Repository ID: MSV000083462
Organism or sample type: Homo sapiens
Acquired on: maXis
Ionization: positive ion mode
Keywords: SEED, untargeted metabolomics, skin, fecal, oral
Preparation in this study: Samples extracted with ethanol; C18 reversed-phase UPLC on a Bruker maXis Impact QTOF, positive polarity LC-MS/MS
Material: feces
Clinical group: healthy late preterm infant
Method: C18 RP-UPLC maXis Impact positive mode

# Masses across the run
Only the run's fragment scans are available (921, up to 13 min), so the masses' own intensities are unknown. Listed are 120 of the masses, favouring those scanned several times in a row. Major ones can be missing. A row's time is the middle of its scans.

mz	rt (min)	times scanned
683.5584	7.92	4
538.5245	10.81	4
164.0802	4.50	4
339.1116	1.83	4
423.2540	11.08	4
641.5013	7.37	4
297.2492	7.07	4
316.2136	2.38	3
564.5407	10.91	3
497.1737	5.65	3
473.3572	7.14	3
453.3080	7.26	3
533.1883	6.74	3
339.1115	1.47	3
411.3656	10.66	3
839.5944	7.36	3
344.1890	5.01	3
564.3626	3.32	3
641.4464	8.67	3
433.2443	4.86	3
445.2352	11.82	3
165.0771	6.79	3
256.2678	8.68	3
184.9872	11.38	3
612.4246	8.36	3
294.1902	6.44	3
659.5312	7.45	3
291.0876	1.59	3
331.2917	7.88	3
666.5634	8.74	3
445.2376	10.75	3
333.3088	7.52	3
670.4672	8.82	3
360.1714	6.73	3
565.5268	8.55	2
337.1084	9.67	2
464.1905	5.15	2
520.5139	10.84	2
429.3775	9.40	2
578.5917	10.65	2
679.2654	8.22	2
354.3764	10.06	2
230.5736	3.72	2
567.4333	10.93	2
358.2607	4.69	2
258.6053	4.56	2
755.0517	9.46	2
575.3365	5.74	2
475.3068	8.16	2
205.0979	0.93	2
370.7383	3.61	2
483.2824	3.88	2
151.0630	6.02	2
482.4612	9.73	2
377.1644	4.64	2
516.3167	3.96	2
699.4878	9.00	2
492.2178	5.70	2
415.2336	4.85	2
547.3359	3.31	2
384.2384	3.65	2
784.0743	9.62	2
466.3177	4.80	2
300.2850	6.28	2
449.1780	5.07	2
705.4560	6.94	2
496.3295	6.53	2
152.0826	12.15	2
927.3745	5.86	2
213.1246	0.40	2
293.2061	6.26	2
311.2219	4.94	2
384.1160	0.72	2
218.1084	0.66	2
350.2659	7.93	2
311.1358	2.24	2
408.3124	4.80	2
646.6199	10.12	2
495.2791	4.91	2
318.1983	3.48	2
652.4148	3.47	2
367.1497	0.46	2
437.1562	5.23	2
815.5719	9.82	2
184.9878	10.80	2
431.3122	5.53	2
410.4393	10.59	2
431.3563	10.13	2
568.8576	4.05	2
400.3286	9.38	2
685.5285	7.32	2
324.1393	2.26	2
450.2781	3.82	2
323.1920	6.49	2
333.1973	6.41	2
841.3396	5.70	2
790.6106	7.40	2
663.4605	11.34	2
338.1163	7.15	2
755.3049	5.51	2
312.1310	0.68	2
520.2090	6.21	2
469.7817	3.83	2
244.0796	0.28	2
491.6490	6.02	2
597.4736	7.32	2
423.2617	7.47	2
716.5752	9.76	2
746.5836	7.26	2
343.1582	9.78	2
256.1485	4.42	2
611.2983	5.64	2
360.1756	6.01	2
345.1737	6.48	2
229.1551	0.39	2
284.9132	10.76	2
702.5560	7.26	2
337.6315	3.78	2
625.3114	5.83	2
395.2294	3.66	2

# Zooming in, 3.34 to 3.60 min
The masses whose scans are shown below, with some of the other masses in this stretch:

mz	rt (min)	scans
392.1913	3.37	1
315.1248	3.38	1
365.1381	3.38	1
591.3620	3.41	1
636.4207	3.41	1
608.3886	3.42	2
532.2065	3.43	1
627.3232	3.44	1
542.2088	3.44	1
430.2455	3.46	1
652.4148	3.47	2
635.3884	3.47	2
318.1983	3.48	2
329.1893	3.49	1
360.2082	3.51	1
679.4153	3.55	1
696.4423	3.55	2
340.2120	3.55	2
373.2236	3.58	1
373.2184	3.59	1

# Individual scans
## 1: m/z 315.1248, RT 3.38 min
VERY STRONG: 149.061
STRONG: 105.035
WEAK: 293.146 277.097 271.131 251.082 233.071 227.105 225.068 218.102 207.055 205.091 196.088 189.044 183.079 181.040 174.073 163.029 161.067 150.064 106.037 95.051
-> [M+H]+ of C18H18O5; a weak lead is Diethylene glycol dibenzoate, O=C(OCCOCCOC(=O)c1ccccc1)c1ccccc1 or something close to it. A better scan would help confirm this. Confidence 0.67.
Structure candidates for C18H18O5 [M+H]+, most likely first:
- Diethylene glycol dibenzoate, O=C(OCCOCCOC(=O)c1ccccc1)c1ccccc1 (0.32)
- COc1ccc2c(c1)OC1c3cc(OC)c(OC)cc3OCC21 (0.04)
- not listed (0.64)
Fragment ions:
- 105.035 = C7H5O+
- 149.061 = C9H9O2+

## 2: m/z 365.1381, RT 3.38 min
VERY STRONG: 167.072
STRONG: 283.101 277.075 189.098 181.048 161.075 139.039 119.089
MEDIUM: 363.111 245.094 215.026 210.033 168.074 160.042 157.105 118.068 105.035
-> Tentative composition C20H22NaO5+. A better scan would help confirm this.

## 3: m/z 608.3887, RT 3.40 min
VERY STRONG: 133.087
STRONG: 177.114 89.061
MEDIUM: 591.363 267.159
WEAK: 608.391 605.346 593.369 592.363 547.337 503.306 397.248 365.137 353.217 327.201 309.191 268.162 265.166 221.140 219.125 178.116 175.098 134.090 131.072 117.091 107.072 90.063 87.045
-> Likely HO-PEG13-OH, OCCOCCOCCOCCOCCOCCOCCOCCOCCOCCOCCOCCOCCO (C26H54O14, [M+NH4]+). Confidence 0.85. Likely class: Organooxygen compounds.
Structure candidates for C26H54O14 [M+NH4]+, most likely first:
- HO-PEG13-OH, OCCOCCOCCOCCOCCOCCOCCOCCOCCOCCOCCOCCOCCO (0.85)
- not listed (0.15)
Fragment ions:
- 87.045 = C4H7O2+
- 89.061 = C4H9O2+ (*CCOCCO)
- 131.072 = C6H11O3+
- 133.087 = C6H13O3+ (*CCOCCOCCO)
- 175.098 = C8H15O4+
- 177.114 = C8H17O4+ (*CCOCCOCCOCCO)
- 221.140 = C10H21O5+ (*CCOCCOCCOCCOCCO)
- 267.159 = C15H23O4+
- 591.363 = C26H55O14+ loss of NH3
- 592.363 = C25H54NO14+ loss of CH4
- 608.391 = C26H58NO14+ (precursor)

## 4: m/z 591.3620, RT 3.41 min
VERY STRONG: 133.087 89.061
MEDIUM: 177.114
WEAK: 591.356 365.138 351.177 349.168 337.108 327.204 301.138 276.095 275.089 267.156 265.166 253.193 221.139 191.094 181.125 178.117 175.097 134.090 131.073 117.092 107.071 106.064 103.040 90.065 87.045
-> Elutes with scan 3, and the two masses fit one molecule, C26H54O14, as [M+NH4]+ there and [M+H]+ here. HO-PEG13-OH, C26H54O14, [M+H]+, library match (level 2). SMILES C(COCCOCCOCCOCCO)OCCOCCOCCOCCOCCOCCOCCOCCO.
Fragment ions:
- 87.045 = C4H7O2+
- 89.061 = C4H9O2+ (*CCOCCO)
- 117.092 = C6H13O2+
- 131.073 = C6H11O3+
- 133.087 = C6H13O3+ (*CCOCCOCCO)
- 175.097 = C8H15O4+
- 177.114 = C8H17O4+ (*CCOCCOCCOCCO)
- 221.139 = C10H21O5+ (*CCOCCOCCOCCOCCO)
- 265.166 = C12H25O6+ (*CCOCCOCCOCCOCCOCCO)
- 591.356 = C26H55O14+ (precursor)

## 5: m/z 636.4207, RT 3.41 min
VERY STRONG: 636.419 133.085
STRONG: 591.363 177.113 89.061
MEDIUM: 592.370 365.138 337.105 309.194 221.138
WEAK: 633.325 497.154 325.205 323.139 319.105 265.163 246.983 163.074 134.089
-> Ion C28H62NO14+, likely [M+NH4]+ of C28H58O14; structure open. Confidence 0.72.
Structure candidates for C28H58O14 [M+NH4]+, most likely first:
- CCOCCOCCOCCOCCOCCOCCOCCOCCOCCOCCOCCOCCOCCO (0.44)
- not listed (0.56)
Fragment ions:
- 89.061 = C4H9O2+
- 133.085 = C6H13O3+
- 177.113 = C8H17O4+
- 221.138 = C10H21O5+
- 265.163 = C19H21O+
- 309.194 = C14H29O7+
- 319.105 = C13H19O9+
- 325.205 = C18H29O5+
- 591.363 = C26H55O14+ loss of C2H7N
- 636.419 = C28H62NO14+ (precursor)

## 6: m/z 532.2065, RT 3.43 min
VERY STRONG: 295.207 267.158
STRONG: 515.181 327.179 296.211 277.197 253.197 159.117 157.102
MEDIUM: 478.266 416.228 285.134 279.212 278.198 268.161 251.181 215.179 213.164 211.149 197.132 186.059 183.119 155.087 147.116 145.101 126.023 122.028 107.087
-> Losses from the precursor: NH3 to 515.181. Candidate ion formulas, none certain: C27H34NO8S+ 0.14.

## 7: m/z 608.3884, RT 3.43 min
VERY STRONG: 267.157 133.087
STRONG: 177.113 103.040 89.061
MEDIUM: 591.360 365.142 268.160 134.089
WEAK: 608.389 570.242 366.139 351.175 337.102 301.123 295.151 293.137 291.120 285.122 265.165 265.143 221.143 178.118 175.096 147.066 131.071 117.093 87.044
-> [M+NH4]+ of C26H54O14; best candidate, uncertain: HO-PEG13-OH, OCCOCCOCCOCCOCCOCCOCCOCCOCCOCCOCCOCCOCCO. Confidence 0.70. Likely class: Organooxygen compounds.
Structure candidates for C26H54O14 [M+NH4]+, most likely first:
- HO-PEG13-OH, OCCOCCOCCOCCOCCOCCOCCOCCOCCOCCOCCOCCOCCO (0.70)
- not listed (0.30)
Fragment ions:
- 87.044 = C4H7O2+
- 89.061 = C4H9O2+
- 103.040 = C4H7O3+
- 117.093 = C6H13O2+
- 131.071 = C6H11O3+
- 133.087 = C6H13O3+
- 147.066 = C6H11O4+
- 175.096 = C8H15O4+
- 177.113 = C8H17O4+
- 265.143 = C15H21O4+
- 265.165 = C12H25O6+
- 285.122 = C10H21O9+
- 295.151 = C23H19+
- 337.102 = C9H21O13+
- 591.360 = C26H55O14+ loss of NH3
- 608.389 = C26H58NO14+ (precursor)

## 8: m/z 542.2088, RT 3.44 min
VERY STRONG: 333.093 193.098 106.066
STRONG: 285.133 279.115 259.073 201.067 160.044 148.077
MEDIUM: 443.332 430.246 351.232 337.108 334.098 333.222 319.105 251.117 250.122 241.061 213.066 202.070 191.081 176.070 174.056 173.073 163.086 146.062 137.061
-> Tentative composition C26H32N5O6S+. Confidence 0.74.
Fragment ions:
- 106.066 = C7H8N+
- 137.061 = C8H9O2+
- 146.062 = C9H8NO+
- 148.077 = C9H10NO+
- 160.044 = C6H10NO2S+
- 173.073 = C10H9N2O+
- 174.056 = C10H8NO2+
- 193.098 = C10H13N2O2+

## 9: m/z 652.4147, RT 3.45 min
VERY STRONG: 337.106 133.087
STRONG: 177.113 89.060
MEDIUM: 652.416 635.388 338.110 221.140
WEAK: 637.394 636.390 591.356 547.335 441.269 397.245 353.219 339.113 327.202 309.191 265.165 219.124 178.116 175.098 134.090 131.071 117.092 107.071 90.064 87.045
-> [M+NH4]+ of C28H58O15; best candidate, uncertain: HO-PEG14-OH, OCCOCCOCCOCCOCCOCCOCCOCCOCCOCCOCCOCCOCCOCCO. Confidence 0.60. Likely class: Organooxygen compounds.
Structure candidates for C28H58O15 [M+NH4]+, most likely first:
- HO-PEG14-OH, OCCOCCOCCOCCOCCOCCOCCOCCOCCOCCOCCOCCOCCOCCO (0.60)
- not listed (0.40)
Fragment ions:
- 87.045 = C4H7O2+
- 89.060 = C4H9O2+
- 131.071 = C6H11O3+
- 133.087 = C6H13O3+
- 175.098 = C8H15O4+
- 177.113 = C8H17O4+
- 221.140 = C10H21O5+
- 265.165 = C12H25O6+
- 635.388 = C28H59O15+ loss of NH3
- 652.416 = C28H62NO15+ (precursor)

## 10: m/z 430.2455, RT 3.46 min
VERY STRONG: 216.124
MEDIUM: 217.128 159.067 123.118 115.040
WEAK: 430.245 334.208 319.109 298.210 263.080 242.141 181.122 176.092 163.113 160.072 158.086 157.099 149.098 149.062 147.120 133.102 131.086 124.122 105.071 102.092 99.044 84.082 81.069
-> Likely COC(=O)CCC(=O)OCCN1C(C)(C)CC(OC(=O)CCC(=O)OC)CC1(C)C (C21H35NO8, [M+H]+). Confidence 0.78. Likely class: Carboxylic acids and derivatives.
Structure candidates for C21H35NO8 [M+H]+, most likely first:
- COC(=O)CCC(=O)OCCN1C(C)(C)CC(OC(=O)CCC(=O)OC)CC1(C)C (0.78)
- not listed (0.22)
Fragment ions:
- 102.092 = C5H12NO+
- 115.040 = C5H7O3+ (*C(=O)CCC(=O)OC)
- 123.118 = C9H15+
- 159.067 = C7H11O4+ (*CCOC(=O)CCC(=O)OC)
- 216.124 = C10H18NO4+
- 242.141 = C12H20NO4+
- 430.245 = C21H36NO8+ (precursor)

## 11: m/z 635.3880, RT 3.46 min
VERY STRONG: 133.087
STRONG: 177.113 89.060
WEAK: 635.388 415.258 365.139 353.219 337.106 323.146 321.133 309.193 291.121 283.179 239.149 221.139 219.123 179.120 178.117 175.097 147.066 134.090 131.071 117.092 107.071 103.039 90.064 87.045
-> Comes out with scan 9, and together they fit one molecule, C28H58O15, as [M+NH4]+ there and [M+H]+ here. Likely HO-PEG14-OH, OCCOCCOCCOCCOCCOCCOCCOCCOCCOCCOCCOCCOCCOCCO (C28H58O15, [M+H]+). Confidence 0.81. Likely class: Organooxygen compounds.
Structure candidates for C28H58O15 [M+H]+, most likely first:
- HO-PEG14-OH, OCCOCCOCCOCCOCCOCCOCCOCCOCCOCCOCCOCCOCCOCCO (0.81)
- not listed (0.19)
Fragment ions:
- 87.045 = C4H7O2+
- 89.060 = C4H9O2+ (*CCOCCO)
- 103.039 = C4H7O3+
- 131.071 = C6H11O3+
- 133.087 = C6H13O3+ (*CCOCCOCCO)
- 175.097 = C8H15O4+
- 177.113 = C8H17O4+ (*CCOCCOCCOCCO)
- 221.139 = C10H21O5+ (*CCOCCOCCOCCOCCO)
- 635.388 = C28H59O15+ (precursor)

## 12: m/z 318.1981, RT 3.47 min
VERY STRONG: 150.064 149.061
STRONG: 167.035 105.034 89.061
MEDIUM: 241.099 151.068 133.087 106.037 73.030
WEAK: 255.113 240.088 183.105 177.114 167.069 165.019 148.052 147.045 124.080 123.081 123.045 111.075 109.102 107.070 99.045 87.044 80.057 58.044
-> Small ions: 89.061 C4H9O2+, 87.044 C4H7O2+, 73.030 C3H5O2+. Possible markers: 89.061 (polyethylene glycol unit).

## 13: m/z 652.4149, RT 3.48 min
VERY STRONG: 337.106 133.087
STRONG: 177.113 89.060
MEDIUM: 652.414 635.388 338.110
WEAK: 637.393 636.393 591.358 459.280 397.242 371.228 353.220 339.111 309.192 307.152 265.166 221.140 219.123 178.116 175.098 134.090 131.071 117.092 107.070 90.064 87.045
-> Comes out with scan 11, and the two masses fit one molecule, C28H58O15, as [M+H]+ there and [M+NH4]+ here. [M+NH4]+ of C28H58O15; best candidate, uncertain: HO-PEG14-OH, OCCOCCOCCOCCOCCOCCOCCOCCOCCOCCOCCOCCOCCOCCO. Confidence 0.60. Likely class: Organooxygen compounds.
Structure candidates for C28H58O15 [M+NH4]+, most likely first:
- HO-PEG14-OH, OCCOCCOCCOCCOCCOCCOCCOCCOCCOCCOCCOCCOCCOCCO (0.60)
- not listed (0.40)
Fragment ions:
- 87.045 = C4H7O2+
- 89.060 = C4H9O2+
- 131.071 = C6H11O3+
- 133.087 = C6H13O3+
- 175.098 = C8H15O4+
- 177.113 = C8H17O4+
- 221.140 = C10H21O5+
- 265.166 = C12H25O6+
- 635.388 = C28H59O15+ loss of NH3
- 652.414 = C28H62NO15+ (precursor)

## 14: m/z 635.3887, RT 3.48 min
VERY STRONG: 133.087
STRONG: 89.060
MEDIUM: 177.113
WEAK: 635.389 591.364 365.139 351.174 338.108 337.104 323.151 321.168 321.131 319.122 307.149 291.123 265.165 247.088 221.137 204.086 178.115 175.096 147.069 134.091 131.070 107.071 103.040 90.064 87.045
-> Elutes with scan 9, and the two masses fit one molecule, C28H58O15, as [M+NH4]+ there and [M+H]+ here. Likely HO-PEG14-OH, OCCOCCOCCOCCOCCOCCOCCOCCOCCOCCOCCOCCOCCOCCO (C28H58O15, [M+H]+). Confidence 0.79.
Structure candidates for C28H58O15 [M+H]+, most likely first:
- HO-PEG14-OH, OCCOCCOCCOCCOCCOCCOCCOCCOCCOCCOCCOCCOCCOCCO (0.79)
- not listed (0.21)
Fragment ions:
- 87.045 = C4H7O2+
- 89.060 = C4H9O2+ (*CCOCCO)
- 131.070 = C6H11O3+
- 133.087 = C6H13O3+ (*CCOCCOCCO)
- 177.113 = C8H17O4+ (*CCOCCOCCOCCO)
- 291.123 = C16H19O5+
- 635.389 = C28H59O15+ (precursor)

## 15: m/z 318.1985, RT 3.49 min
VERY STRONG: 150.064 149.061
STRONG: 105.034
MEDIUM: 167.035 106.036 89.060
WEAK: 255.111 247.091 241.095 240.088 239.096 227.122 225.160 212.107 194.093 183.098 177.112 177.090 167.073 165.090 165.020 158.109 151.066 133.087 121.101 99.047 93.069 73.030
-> Small ions: 99.047 C5H7O2+, 89.060 C4H9O2+, 73.030 C3H5O2+. Possible markers: 89.060 (polyethylene glycol unit).

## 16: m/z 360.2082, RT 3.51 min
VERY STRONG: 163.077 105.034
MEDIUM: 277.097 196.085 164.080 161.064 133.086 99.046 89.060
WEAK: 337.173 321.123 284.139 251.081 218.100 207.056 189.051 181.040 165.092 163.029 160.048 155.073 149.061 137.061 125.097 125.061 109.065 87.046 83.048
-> Small ions: 89.060 C4H9O2+, 87.046 C4H7O2+.

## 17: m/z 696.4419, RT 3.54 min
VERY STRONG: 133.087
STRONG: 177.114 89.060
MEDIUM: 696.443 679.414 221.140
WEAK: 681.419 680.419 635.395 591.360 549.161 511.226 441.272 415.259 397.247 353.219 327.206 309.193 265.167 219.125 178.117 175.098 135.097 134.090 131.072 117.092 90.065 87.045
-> Likely HO-PEG15-OH, OCCOCCOCCOCCOCCOCCOCCOCCOCCOCCOCCOCCOCCOCCOCCO (C30H62O16, [M+NH4]+). Confidence 0.76. Likely class: Organooxygen compounds.
Structure candidates for C30H62O16 [M+NH4]+, most likely first:
- HO-PEG15-OH, OCCOCCOCCOCCOCCOCCOCCOCCOCCOCCOCCOCCOCCOCCOCCO (0.76)
- not listed (0.24)
Fragment ions:
- 87.045 = C4H7O2+
- 89.060 = C4H9O2+ (*CCOCCO)
- 131.072 = C6H11O3+
- 133.087 = C6H13O3+ (*CCOCCOCCO)
- 175.098 = C8H15O4+
- 177.114 = C8H17O4+ (*CCOCCOCCOCCO)
- 221.140 = C10H21O5+ (*CCOCCOCCOCCOCCO)
- 265.167 = C12H25O6+ (*CCOCCOCCOCCOCCOCCO)
- 679.414 = C30H63O16+ loss of NH3
- 696.443 = C30H66NO16+ (precursor)

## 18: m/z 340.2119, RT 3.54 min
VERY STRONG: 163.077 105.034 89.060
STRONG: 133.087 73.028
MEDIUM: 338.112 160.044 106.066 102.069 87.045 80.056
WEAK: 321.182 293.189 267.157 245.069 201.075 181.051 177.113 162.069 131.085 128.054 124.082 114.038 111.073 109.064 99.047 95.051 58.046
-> Small ions: 89.060 C4H9O2+, 87.045 C4H7O2+, 73.028 C3H5O2+. Possible markers: 89.060 (polyethylene glycol unit). Candidate ion formulas, none certain: C18H30NO5+ 0.11.

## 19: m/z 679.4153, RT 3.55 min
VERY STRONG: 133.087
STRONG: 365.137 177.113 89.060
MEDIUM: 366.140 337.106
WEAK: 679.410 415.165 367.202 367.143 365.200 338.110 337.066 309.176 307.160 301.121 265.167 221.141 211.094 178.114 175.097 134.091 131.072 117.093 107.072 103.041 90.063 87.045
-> Comes out with scan 17, and the two masses fit one molecule, C30H62O16, as [M+NH4]+ there and [M+H]+ here. [M+H]+ of C30H62O16; best candidate, uncertain: HO-PEG15-OH, OCCOCCOCCOCCOCCOCCOCCOCCOCCOCCOCCOCCOCCOCCOCCO. Confidence 0.60. Likely class: Organooxygen compounds.
Structure candidates for C30H62O16 [M+H]+, most likely first:
- HO-PEG15-OH, OCCOCCOCCOCCOCCOCCOCCOCCOCCOCCOCCOCCOCCOCCOCCO (0.60)
- not listed (0.40)
Fragment ions:
- 87.045 = C4H7O2+
- 89.060 = C4H9O2+
- 103.041 = C4H7O3+
- 117.093 = C6H13O2+
- 131.072 = C6H11O3+
- 133.087 = C6H13O3+
- 175.097 = C8H15O4+
- 177.113 = C8H17O4+
- 221.141 = C10H21O5+
- 679.410 = C30H63O16+ (precursor)

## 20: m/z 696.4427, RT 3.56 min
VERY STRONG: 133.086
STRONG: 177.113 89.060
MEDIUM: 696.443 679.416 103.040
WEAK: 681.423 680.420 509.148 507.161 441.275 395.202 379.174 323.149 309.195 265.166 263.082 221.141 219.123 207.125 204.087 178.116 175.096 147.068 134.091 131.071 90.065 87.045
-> Likely HO-PEG15-OH, OCCOCCOCCOCCOCCOCCOCCOCCOCCOCCOCCOCCOCCOCCOCCO (C30H62O16, [M+NH4]+). Confidence 0.74. Likely class: Organooxygen compounds.
Structure candidates for C30H62O16 [M+NH4]+, most likely first:
- HO-PEG15-OH, OCCOCCOCCOCCOCCOCCOCCOCCOCCOCCOCCOCCOCCOCCOCCO (0.74)
- not listed (0.26)
Fragment ions:
- 87.045 = C4H7O2+
- 89.060 = C4H9O2+ (*CCOCCO)
- 103.040 = C4H7O3+
- 131.071 = C6H11O3+
- 133.086 = C6H13O3+ (*CCOCCOCCO)
- 175.096 = C8H15O4+
- 177.113 = C8H17O4+ (*CCOCCOCCOCCO)
- 221.141 = C10H21O5+ (*CCOCCOCCOCCOCCO)
- 265.166 = C12H25O6+ (*CCOCCOCCOCCOCCOCCO)
- 679.416 = C30H63O16+ loss of NH3
- 696.443 = C30H66NO16+ (precursor)

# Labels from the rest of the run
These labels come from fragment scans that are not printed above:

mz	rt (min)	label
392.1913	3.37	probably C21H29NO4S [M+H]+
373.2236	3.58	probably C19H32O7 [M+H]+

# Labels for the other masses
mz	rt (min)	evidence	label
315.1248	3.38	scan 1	tentatively Diethylene glycol dibenzoate or an isomer, C18H18O5 [M+H]+, usually a lab contaminant
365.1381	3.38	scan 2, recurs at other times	tentatively C20H22NaO5+ (perhaps background, or a peak's tail)
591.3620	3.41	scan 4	putatively HO-PEG13-OH, C26H54O14 [M+H]+, usually a lab contaminant
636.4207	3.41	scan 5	probably C28H58O14 [M+NH4]+, in a PEG-type series, so probably a contaminant
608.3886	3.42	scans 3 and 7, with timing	probably [M+NH4]+ of the molecule that gives 591.3620 (putatively HO-PEG13-OH), usually a lab contaminant
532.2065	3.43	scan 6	no label
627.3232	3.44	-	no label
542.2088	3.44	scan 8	tentatively C26H32N5O6S+
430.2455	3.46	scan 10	likely COC(=O)CCC(=O)OCCN1C(C)(C)CC(OC(=O)CCC(=O)OC)CC1(C)C, C21H35NO8 [M+H]+, usually a lab contaminant
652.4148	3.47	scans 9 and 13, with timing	probably [M+NH4]+ of the molecule that gives 635.3884 (likely HO-PEG14-OH), usually a lab contaminant
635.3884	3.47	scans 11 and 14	likely HO-PEG14-OH, C28H58O15 [M+H]+, usually a lab contaminant
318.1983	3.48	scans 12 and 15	no label
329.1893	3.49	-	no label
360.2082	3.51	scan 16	no label
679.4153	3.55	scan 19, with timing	probably [M+H]+ of the molecule that gives 696.4423 (likely HO-PEG15-OH), usually a lab contaminant
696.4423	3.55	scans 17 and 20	likely HO-PEG15-OH, C30H62O16 [M+NH4]+, usually a lab contaminant
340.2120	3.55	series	probably an ethoxylated polymer, one of a series with steps of C2H4O
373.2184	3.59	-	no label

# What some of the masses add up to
- At 3.41 min, 2 masses probably come from one molecule, putatively HO-PEG13-OH (C26H54O14), usually a lab contaminant: 591.3620 [M+H]+ and 608.3886 [M+NH4]+.
- At 3.47 min, 2 masses probably come from one molecule, likely HO-PEG14-OH (C28H58O15), usually a lab contaminant: 635.3884 [M+H]+ and 652.4148 [M+NH4]+.
- At 3.55 min, 2 masses probably come from one molecule, likely HO-PEG15-OH (C30H62O16), usually a lab contaminant: 696.4423 [M+NH4]+ and 679.4153 [M+H]+.